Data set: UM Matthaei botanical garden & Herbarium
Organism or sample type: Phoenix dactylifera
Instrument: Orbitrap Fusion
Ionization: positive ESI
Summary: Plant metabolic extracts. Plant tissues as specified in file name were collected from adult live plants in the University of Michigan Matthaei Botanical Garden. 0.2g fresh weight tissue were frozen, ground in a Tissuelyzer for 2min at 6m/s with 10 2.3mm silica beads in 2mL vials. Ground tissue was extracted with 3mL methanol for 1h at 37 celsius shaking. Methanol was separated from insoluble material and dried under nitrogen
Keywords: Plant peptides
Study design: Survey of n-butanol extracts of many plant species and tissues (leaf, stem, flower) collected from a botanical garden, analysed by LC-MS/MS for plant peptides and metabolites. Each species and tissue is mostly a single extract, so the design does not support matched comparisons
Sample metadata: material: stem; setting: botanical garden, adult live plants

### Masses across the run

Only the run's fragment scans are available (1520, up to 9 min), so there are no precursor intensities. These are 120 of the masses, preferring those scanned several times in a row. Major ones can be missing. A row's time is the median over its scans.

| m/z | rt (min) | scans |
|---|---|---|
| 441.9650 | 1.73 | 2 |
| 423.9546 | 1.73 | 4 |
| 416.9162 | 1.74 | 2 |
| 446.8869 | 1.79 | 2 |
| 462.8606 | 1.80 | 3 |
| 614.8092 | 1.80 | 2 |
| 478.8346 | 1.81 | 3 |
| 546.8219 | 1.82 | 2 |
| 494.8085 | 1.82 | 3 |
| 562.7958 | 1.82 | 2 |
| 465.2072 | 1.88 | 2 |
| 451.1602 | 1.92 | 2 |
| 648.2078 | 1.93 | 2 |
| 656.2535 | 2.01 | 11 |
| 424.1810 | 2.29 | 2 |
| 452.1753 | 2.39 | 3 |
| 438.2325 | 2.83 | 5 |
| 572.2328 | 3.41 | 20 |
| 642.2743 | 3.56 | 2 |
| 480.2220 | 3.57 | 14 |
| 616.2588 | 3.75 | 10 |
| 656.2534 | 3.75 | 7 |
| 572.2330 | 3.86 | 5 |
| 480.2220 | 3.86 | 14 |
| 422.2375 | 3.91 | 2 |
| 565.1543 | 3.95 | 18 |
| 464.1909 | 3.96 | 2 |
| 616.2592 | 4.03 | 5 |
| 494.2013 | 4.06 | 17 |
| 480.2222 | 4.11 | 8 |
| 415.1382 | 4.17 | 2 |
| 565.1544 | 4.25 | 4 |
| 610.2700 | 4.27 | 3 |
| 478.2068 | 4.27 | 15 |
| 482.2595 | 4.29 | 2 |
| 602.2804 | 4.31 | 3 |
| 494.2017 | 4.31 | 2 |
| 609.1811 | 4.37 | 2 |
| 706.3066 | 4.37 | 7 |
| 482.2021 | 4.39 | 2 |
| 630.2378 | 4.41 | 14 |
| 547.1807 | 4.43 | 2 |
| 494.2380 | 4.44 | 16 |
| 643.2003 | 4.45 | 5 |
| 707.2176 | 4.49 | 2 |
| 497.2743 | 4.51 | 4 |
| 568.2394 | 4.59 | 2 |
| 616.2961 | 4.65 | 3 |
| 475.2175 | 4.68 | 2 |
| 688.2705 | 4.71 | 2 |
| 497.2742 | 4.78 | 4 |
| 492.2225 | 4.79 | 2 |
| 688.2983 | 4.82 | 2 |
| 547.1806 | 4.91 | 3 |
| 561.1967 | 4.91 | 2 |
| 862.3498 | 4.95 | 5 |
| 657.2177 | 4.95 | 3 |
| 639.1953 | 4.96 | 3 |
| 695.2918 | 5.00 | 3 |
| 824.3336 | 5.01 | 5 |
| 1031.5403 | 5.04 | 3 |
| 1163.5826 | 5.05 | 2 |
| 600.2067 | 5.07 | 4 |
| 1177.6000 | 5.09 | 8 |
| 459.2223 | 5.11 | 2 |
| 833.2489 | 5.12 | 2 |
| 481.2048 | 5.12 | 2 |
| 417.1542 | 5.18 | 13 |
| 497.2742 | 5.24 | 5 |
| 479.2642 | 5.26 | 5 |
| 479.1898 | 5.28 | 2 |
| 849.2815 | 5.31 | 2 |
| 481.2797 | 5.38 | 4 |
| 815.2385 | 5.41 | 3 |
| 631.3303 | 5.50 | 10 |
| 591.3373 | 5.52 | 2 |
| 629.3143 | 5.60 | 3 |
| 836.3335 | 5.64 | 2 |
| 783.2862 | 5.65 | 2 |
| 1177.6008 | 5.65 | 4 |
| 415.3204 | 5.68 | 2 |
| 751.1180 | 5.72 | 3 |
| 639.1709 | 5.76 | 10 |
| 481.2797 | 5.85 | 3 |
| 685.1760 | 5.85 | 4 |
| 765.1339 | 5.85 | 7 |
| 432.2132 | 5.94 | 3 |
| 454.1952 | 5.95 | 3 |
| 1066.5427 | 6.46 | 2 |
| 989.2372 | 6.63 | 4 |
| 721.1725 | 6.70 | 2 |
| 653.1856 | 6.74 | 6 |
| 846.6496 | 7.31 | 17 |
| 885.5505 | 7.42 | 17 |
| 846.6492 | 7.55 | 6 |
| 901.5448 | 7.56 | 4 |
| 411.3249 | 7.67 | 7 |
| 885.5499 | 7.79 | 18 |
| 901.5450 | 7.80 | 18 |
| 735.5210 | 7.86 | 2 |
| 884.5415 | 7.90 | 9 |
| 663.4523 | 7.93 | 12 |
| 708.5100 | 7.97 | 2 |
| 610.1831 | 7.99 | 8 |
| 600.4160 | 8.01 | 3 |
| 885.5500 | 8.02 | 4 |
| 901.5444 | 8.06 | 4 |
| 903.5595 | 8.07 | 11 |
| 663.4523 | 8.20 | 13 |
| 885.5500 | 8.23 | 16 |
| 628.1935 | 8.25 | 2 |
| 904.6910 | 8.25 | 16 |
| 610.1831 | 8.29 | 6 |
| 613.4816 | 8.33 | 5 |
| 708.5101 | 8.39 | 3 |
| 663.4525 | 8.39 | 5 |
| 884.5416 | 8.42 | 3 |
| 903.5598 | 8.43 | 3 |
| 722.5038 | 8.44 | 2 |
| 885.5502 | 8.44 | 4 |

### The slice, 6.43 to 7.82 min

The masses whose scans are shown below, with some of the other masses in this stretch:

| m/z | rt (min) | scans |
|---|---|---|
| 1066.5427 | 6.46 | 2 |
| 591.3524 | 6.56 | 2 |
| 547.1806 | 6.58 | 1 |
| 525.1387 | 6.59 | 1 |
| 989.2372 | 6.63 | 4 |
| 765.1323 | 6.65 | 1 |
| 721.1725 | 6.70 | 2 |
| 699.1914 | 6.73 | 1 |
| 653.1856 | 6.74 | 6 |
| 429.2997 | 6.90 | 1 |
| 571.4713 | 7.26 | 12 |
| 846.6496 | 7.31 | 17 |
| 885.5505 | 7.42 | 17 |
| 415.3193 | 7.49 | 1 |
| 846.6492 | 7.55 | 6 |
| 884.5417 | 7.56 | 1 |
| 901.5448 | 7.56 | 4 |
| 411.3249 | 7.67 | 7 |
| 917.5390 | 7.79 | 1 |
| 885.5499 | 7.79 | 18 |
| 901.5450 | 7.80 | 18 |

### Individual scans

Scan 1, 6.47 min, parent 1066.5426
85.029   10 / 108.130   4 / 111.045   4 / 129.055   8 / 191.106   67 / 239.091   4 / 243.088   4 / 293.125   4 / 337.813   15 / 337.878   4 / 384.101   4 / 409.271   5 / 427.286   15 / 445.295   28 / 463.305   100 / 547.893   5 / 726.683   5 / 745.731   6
Ion C50H84NO23+, likely [M+NH4]+ of C50H80O23; structure open.
Peaks: m/z 463.305 C27H43O6+; m/z 445.295 C27H41O5+; m/z 427.286 C27H39O4+; m/z 239.091 C12H15O5+; m/z 191.106 C12H15O2+; m/z 129.055 C6H9O3+; m/z 111.045 C6H7O2+; m/z 85.029 C4H5O2+

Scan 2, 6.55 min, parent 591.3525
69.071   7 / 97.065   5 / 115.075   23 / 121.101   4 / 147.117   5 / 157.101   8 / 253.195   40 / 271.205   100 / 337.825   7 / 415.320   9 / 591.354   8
Ion C33H51O9+, likely [M+H]+ of C33H50O9; structure open.
Peaks: m/z 591.354 precursor; m/z 415.320 C27H43O3+; m/z 271.205 C19H27O+; m/z 253.195 C19H25+; m/z 157.101 C12H13+; m/z 147.117 C11H15+; m/z 121.101 C9H13+; m/z 115.075 C6H11O2+; m/z 97.065 C6H9O+; m/z 69.071 C5H9+
Ranked candidates for C33H50O9 [M+H]+: CC1CCC2(OC1)OC1CC3C4CC=C5CC(OC(=O)C(O)C(O)C(O)C(O)C=O)CCC5(C)C4CCC3(C)C1C2C (0.20); CC1CCC2(OC1)OC1CC3C4CC=C5CC(OC6OC(C(=O)O)C(O)C(O)C6O)CCC5(C)C4CCC3(C)C1C2C (in silico) (0.14); none of these (0.66)

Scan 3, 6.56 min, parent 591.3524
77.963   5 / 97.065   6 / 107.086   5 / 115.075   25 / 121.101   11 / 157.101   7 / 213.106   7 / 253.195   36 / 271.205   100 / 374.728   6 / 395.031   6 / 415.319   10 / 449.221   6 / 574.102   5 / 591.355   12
Ion C33H51O9+, likely [M+H]+ of C33H50O9; structure open.
Peaks: m/z 591.355 precursor; m/z 271.205 C19H27O+; m/z 253.195 C19H25+; m/z 157.101 C12H13+; m/z 121.101 C9H13+; m/z 115.075 C6H11O2+; m/z 107.086 C8H11+; m/z 97.065 C6H9O+
Ranked candidates for C33H50O9 [M+H]+: CC1CCC2(OC1)OC1CC3C4CC=C5CC(OC(=O)C(O)C(O)C(O)C(O)C=O)CCC5(C)C4CCC3(C)C1C2C (0.20); CC1CCC2(OC1)OC1CC3C4CC=C5CC(OC6OC(C(=O)O)C(O)C(O)C6O)CCC5(C)C4CCC3(C)C1C2C (in silico) (0.14); none of these (0.66)

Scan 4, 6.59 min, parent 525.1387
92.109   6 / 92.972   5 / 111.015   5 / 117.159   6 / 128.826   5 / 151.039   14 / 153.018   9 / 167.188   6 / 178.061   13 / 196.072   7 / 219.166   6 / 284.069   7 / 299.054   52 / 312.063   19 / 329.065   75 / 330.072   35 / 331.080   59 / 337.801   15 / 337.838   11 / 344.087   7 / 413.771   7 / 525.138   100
Ion C27H25O11+, likely [M+H]+ of C27H24O11; structure open.
Peaks: m/z 525.138 precursor; m/z 331.080 C17H15O7+; m/z 330.072 C17H14O7+•; m/z 329.065 C17H13O7+; m/z 312.063 C17H12O6+•; m/z 299.054 C16H11O6+; m/z 153.018 C7H5O4+; m/z 151.039 C8H7O3+
Ranked candidates for C27H24O11 [M+H]+: COc1cc(C(=O)C(CO)Oc2c(OC)cc(-c3cc(=O)c4c(O)cc(O)cc4o3)cc2OC)ccc1O (in silico) (0.20); none of these (0.80)

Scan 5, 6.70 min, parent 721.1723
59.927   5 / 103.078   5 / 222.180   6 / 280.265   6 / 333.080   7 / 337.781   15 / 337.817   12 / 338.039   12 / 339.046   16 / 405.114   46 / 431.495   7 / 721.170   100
Ion formula probably C34H34NaO16+. Another ion of the same compound would help confirm this.
Peaks: m/z 721.170 precursor; m/z 405.114 C27H17O4+; m/z 338.039 C16H11NaO7+•; m/z 333.080 C11H18NaO10+

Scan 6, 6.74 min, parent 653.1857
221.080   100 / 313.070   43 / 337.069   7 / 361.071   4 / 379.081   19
Ion C33H33O14+, likely [M+H]+ of C33H32O14; structure open. Class: Flavonoids.
Peaks: m/z 379.081 C21H15O7+; m/z 361.071 C21H13O6+; m/z 337.069 C19H13O6+; m/z 313.070 C17H13O6+; m/z 221.080 C12H13O4+
Ranked candidates for C33H32O14 [M+H]+: COc1cc(C=CC(=O)OCC2OC(c3c(O)cc4oc(-c5ccc(O)cc5)cc(=O)c4c3O)C(O)C(O)C2O)cc(OC)c1OC (in silico) (0.13); none of these (0.87)

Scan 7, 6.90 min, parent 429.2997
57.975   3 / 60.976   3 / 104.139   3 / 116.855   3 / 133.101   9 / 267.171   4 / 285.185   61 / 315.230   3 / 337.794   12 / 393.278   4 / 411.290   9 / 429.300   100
Ion C27H41O4+, likely [M+H]+ of C27H40O4; structure open. A better scan would help confirm this.
Peaks: m/z 429.300 precursor; m/z 411.290 C27H39O3+ (H2O lost); m/z 393.278 C27H37O2+ (2 H2O lost); m/z 285.185 C19H25O2+; m/z 133.101 C10H13+
Ranked candidates for C27H40O4 [M+H]+: CC1CCC2(OC1)OC1CC3C4CCC5=CC(O)CCC5(C)C4C(=O)CC3(C)C1C2C (0.07); CC1CCC2(OC1)OC1CC3C4CC(O)C5=CC(=O)CCC5(C)C4CCC3(C)C1C2C (0.03); none of these (0.90)

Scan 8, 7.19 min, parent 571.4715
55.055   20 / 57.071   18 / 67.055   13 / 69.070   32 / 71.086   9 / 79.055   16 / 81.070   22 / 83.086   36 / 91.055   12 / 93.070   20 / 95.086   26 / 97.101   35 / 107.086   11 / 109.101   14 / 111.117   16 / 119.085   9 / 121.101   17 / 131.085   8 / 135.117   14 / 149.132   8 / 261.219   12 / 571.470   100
Ion formula probably C37H63O4+.
Peaks: m/z 571.470 precursor; m/z 149.132 C11H17+; m/z 135.117 C10H15+; m/z 131.085 C10H11+; m/z 121.101 C9H13+; m/z 119.085 C9H11+; m/z 111.117 C8H15+; m/z 109.101 C8H13+; m/z 107.086 C8H11+; m/z 97.101 C7H13+; m/z 95.086 C7H11+; m/z 93.070 C7H9+; m/z 91.055 C7H7+; m/z 83.086 C6H11+; m/z 81.070 C6H9+; m/z 79.055 C6H7+; m/z 71.086 C5H11+; m/z 69.070 C5H9+; m/z 67.055 C5H7+; m/z 57.071 C4H9+; m/z 55.055 C4H7+

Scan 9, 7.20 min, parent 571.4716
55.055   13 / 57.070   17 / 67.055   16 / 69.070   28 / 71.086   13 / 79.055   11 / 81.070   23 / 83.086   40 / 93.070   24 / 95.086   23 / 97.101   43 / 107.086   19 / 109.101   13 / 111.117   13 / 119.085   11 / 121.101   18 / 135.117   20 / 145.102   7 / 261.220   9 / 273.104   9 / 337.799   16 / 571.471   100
Ion formula probably C37H63O4+.
Peaks: m/z 571.471 precursor; m/z 145.102 C11H13+; m/z 135.117 C10H15+; m/z 121.101 C9H13+; m/z 119.085 C9H11+; m/z 111.117 C8H15+; m/z 109.101 C8H13+; m/z 107.086 C8H11+; m/z 97.101 C7H13+; m/z 95.086 C7H11+; m/z 93.070 C7H9+; m/z 83.086 C6H11+; m/z 81.070 C6H9+; m/z 79.055 C6H7+; m/z 71.086 C5H11+; m/z 69.070 C5H9+; m/z 67.055 C5H7+; m/z 57.070 C4H9+; m/z 55.055 C4H7+

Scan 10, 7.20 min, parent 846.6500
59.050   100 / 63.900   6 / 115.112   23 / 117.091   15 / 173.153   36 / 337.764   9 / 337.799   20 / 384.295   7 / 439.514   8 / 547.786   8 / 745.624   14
Low-mass fragments fit 117.091 C6H13O2+, 115.112 C7H15O+, 59.050 C3H7O+.

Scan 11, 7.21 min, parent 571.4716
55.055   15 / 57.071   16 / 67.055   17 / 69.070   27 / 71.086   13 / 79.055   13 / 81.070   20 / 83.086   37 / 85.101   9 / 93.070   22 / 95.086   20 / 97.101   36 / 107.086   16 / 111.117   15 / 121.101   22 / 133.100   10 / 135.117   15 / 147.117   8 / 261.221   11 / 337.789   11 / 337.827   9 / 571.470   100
Ion formula probably C37H63O4+.
Peaks: m/z 571.470 precursor; m/z 261.221 C18H29O+; m/z 147.117 C11H15+; m/z 135.117 C10H15+; m/z 133.100 C10H13+; m/z 121.101 C9H13+; m/z 111.117 C8H15+; m/z 107.086 C8H11+; m/z 97.101 C7H13+; m/z 95.086 C7H11+; m/z 93.070 C7H9+; m/z 85.101 C6H13+; m/z 83.086 C6H11+; m/z 81.070 C6H9+; m/z 79.055 C6H7+; m/z 71.086 C5H11+; m/z 69.070 C5H9+; m/z 67.055 C5H7+; m/z 57.071 C4H9+; m/z 55.055 C4H7+

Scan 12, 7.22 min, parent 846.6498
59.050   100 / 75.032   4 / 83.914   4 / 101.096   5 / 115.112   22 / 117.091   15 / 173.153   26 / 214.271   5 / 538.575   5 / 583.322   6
Low-mass fragments fit 117.091 C6H13O2+, 115.112 C7H15O+, 101.096 C6H13O+, 59.050 C3H7O+.

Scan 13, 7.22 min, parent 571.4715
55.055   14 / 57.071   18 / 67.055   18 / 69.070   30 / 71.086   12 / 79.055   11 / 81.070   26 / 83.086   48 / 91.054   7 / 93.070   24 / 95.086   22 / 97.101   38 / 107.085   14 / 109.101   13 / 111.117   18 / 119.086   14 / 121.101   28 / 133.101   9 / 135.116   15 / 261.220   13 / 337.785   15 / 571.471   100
Ion formula probably C37H63O4+.
Peaks: m/z 571.471 precursor; m/z 135.116 C10H15+; m/z 133.101 C10H13+; m/z 121.101 C9H13+; m/z 119.086 C9H11+; m/z 111.117 C8H15+; m/z 109.101 C8H13+; m/z 107.085 C8H11+; m/z 97.101 C7H13+; m/z 95.086 C7H11+; m/z 93.070 C7H9+; m/z 91.054 C7H7+; m/z 83.086 C6H11+; m/z 81.070 C6H9+; m/z 79.055 C6H7+; m/z 71.086 C5H11+; m/z 69.070 C5H9+; m/z 67.055 C5H7+; m/z 57.071 C4H9+; m/z 55.055 C4H7+

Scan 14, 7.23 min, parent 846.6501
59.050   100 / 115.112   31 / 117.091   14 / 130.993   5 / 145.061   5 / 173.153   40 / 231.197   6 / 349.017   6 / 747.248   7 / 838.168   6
Low-mass fragments fit 145.061 C5H9N2O3+, 117.091 C6H13O2+, 115.112 C7H15O+, 59.050 C3H7O+.

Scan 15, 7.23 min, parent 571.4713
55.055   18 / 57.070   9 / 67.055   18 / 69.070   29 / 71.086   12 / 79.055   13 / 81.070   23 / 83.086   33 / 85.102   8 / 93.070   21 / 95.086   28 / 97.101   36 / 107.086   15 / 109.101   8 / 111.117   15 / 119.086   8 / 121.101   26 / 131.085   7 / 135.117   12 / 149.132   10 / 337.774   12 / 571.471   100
Ion formula probably C37H63O4+.
Peaks: m/z 571.471 precursor; m/z 149.132 C11H17+; m/z 135.117 C10H15+; m/z 131.085 C10H11+; m/z 121.101 C9H13+; m/z 119.086 C9H11+; m/z 111.117 C8H15+; m/z 109.101 C8H13+; m/z 107.086 C8H11+; m/z 97.101 C7H13+; m/z 95.086 C7H11+; m/z 93.070 C7H9+; m/z 85.102 C6H13+; m/z 83.086 C6H11+; m/z 81.070 C6H9+; m/z 79.055 C6H7+; m/z 71.086 C5H11+; m/z 69.070 C5H9+; m/z 67.055 C5H7+; m/z 57.070 C4H9+; m/z 55.055 C4H7+

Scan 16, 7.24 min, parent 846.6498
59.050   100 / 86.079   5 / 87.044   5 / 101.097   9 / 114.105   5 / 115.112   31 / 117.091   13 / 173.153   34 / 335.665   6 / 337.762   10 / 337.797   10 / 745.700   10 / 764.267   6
Low-mass fragments fit 115.112 C7H15O+, 101.097 C6H13O+, 87.044 C4H7O2+, 59.050 C3H7O+.

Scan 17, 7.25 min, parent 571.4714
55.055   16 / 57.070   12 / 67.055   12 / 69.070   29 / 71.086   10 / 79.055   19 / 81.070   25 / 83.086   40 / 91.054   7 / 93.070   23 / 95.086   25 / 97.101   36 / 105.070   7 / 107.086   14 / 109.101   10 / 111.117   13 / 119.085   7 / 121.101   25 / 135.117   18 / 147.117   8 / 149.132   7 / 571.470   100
Ion formula probably C37H63O4+.
Peaks: m/z 571.470 precursor; m/z 149.132 C11H17+; m/z 147.117 C11H15+; m/z 135.117 C10H15+; m/z 121.101 C9H13+; m/z 119.085 C9H11+; m/z 111.117 C8H15+; m/z 109.101 C8H13+; m/z 107.086 C8H11+; m/z 105.070 C8H9+; m/z 97.101 C7H13+; m/z 95.086 C7H11+; m/z 93.070 C7H9+; m/z 91.054 C7H7+; m/z 83.086 C6H11+; m/z 81.070 C6H9+; m/z 79.055 C6H7+; m/z 71.086 C5H11+; m/z 69.070 C5H9+; m/z 67.055 C5H7+; m/z 57.070 C4H9+; m/z 55.055 C4H7+

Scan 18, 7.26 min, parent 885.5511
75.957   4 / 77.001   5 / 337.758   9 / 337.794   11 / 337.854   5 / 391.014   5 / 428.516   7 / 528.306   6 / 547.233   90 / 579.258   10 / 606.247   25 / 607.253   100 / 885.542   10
Tentatively Pheophytin-b, C=Cc1c(C)c2cc3nc(c4c5[nH]c(cc6nc(cc1[nH]2)C(C=O)=C6CC)c(C)c5C(=O)C4C(=O)OC)C(CCC(=O)OCC=C(C)CCCC(C)CCCC(C)CCCC(C)C)C3C or a related isomer (C55H72N4O6, [M+H]+).
Peaks: m/z 607.253 C35H35N4O6+; m/z 606.247 C35H34N4O6+•; m/z 579.258 C34H35N4O5+; m/z 547.233 C33H31N4O4+; m/z 528.306 C29H42N3O6+

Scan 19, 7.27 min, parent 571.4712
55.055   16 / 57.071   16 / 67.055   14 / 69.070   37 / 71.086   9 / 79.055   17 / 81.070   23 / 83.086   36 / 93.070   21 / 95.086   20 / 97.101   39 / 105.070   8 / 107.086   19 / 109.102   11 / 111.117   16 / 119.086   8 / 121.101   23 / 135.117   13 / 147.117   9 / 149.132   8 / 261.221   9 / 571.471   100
Ion formula probably C37H63O4+.
Peaks: m/z 571.471 precursor; m/z 261.221 C18H29O+; m/z 149.132 C11H17+; m/z 147.117 C11H15+; m/z 135.117 C10H15+; m/z 121.101 C9H13+; m/z 119.086 C9H11+; m/z 111.117 C8H15+; m/z 109.102 C8H13+; m/z 107.086 C8H11+; m/z 105.070 C8H9+; m/z 97.101 C7H13+; m/z 95.086 C7H11+; m/z 93.070 C7H9+; m/z 83.086 C6H11+; m/z 81.070 C6H9+; m/z 79.055 C6H7+; m/z 71.086 C5H11+; m/z 69.070 C5H9+; m/z 67.055 C5H7+; m/z 57.071 C4H9+; m/z 55.055 C4H7+

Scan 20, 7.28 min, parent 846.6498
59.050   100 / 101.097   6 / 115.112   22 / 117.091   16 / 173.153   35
Low-mass fragments fit 115.112 C7H15O+, 101.097 C6H13O+, 59.050 C3H7O+.

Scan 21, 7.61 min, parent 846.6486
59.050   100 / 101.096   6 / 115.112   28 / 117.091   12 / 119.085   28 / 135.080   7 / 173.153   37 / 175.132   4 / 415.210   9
Low-mass fragments fit 119.085 C9H11+, 117.091 C6H13O2+, 115.112 C7H15O+, 101.096 C6H13O+, 59.050 C3H7O+.

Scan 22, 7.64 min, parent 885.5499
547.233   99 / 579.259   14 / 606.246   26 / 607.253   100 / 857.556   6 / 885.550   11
Tentatively Pheophytin-b, C=Cc1c(C)c2cc3nc(c4c5[nH]c(cc6nc(cc1[nH]2)C(C=O)=C6CC)c(C)c5C(=O)C4C(=O)OC)C(CCC(=O)OCC=C(C)CCCC(C)CCCC(C)CCCC(C)C)C3C or a related isomer (C55H72N4O6, [M+H]+). Class: Tetrapyrroles and derivatives.
Peaks: m/z 885.550 precursor; m/z 857.556 C54H73N4O5+ (CO lost); m/z 607.253 C35H35N4O6+; m/z 606.246 C35H34N4O6+•; m/z 579.259 C34H35N4O5+; m/z 547.233 C33H31N4O4+

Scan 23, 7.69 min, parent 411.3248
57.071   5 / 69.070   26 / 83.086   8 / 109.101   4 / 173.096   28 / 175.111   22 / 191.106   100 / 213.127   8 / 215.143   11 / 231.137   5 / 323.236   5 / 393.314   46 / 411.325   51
The ion is C28H43O2+.
Peaks: m/z 411.325 precursor; m/z 393.314 C28H41O+ (H2O lost); m/z 323.236 C23H31O+ (C5H12O lost); m/z 231.137 C15H19O2+; m/z 215.143 C15H19O+; m/z 213.127 C15H17O+; m/z 191.106 C12H15O2+; m/z 175.111 C12H15O+; m/z 173.096 C12H13O+; m/z 109.101 C8H13+; m/z 83.086 C6H11+; m/z 69.070 C5H9+; m/z 57.071 C4H9+
Ranked candidates: C=C(CCC(C)C1CCC2C3=C(CCC21C)C1(C)CCC(O)CC1=CC3=O)C(C)C as [M+H]+ (in silico) (0.10); Ergosterol peroxide, CC(C)C(C)C=CC(C)C1CCC2C1(C)CCC1C23C=CC2(CC(O)CCC12C)OO3 as [M+H-H2O]+ (0.04); none of these (0.86)

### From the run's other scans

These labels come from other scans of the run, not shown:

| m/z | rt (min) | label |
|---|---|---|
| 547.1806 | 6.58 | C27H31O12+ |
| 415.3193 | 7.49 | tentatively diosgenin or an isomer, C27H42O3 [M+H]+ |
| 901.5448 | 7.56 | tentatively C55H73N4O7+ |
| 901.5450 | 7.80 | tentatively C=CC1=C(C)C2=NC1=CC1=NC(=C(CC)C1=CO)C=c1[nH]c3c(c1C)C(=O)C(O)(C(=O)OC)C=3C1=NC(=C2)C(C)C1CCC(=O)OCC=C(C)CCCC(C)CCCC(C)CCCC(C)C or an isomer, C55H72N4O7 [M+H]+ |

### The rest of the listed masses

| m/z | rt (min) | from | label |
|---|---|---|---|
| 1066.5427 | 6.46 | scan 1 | probably C50H80O23 [M+NH4]+ |
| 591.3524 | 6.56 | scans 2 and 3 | probably C33H50O9 [M+H]+ |
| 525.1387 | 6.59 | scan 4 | probably C27H24O11 [M+H]+ |
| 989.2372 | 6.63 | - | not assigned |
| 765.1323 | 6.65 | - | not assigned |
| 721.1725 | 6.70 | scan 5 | tentatively C34H34NaO16+ |
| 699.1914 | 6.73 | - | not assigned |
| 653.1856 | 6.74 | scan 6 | probably C33H32O14 [M+H]+ |
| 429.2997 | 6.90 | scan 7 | probably C27H40O4 [M+H]+ |
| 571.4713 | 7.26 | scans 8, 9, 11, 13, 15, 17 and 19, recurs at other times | tentatively C37H63O4+ (perhaps background, or a peak's tail) |
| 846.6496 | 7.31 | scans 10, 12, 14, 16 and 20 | not assigned |
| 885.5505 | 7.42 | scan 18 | tentatively Pheophytin-b or an isomer, C55H72N4O6 [M+H]+ |
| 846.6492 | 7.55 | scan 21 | not assigned |
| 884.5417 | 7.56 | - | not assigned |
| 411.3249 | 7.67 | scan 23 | C28H43O2+ |
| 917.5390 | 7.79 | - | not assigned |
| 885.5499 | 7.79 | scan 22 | tentatively Pheophytin-b or an isomer, C55H72N4O6 [M+H]+ |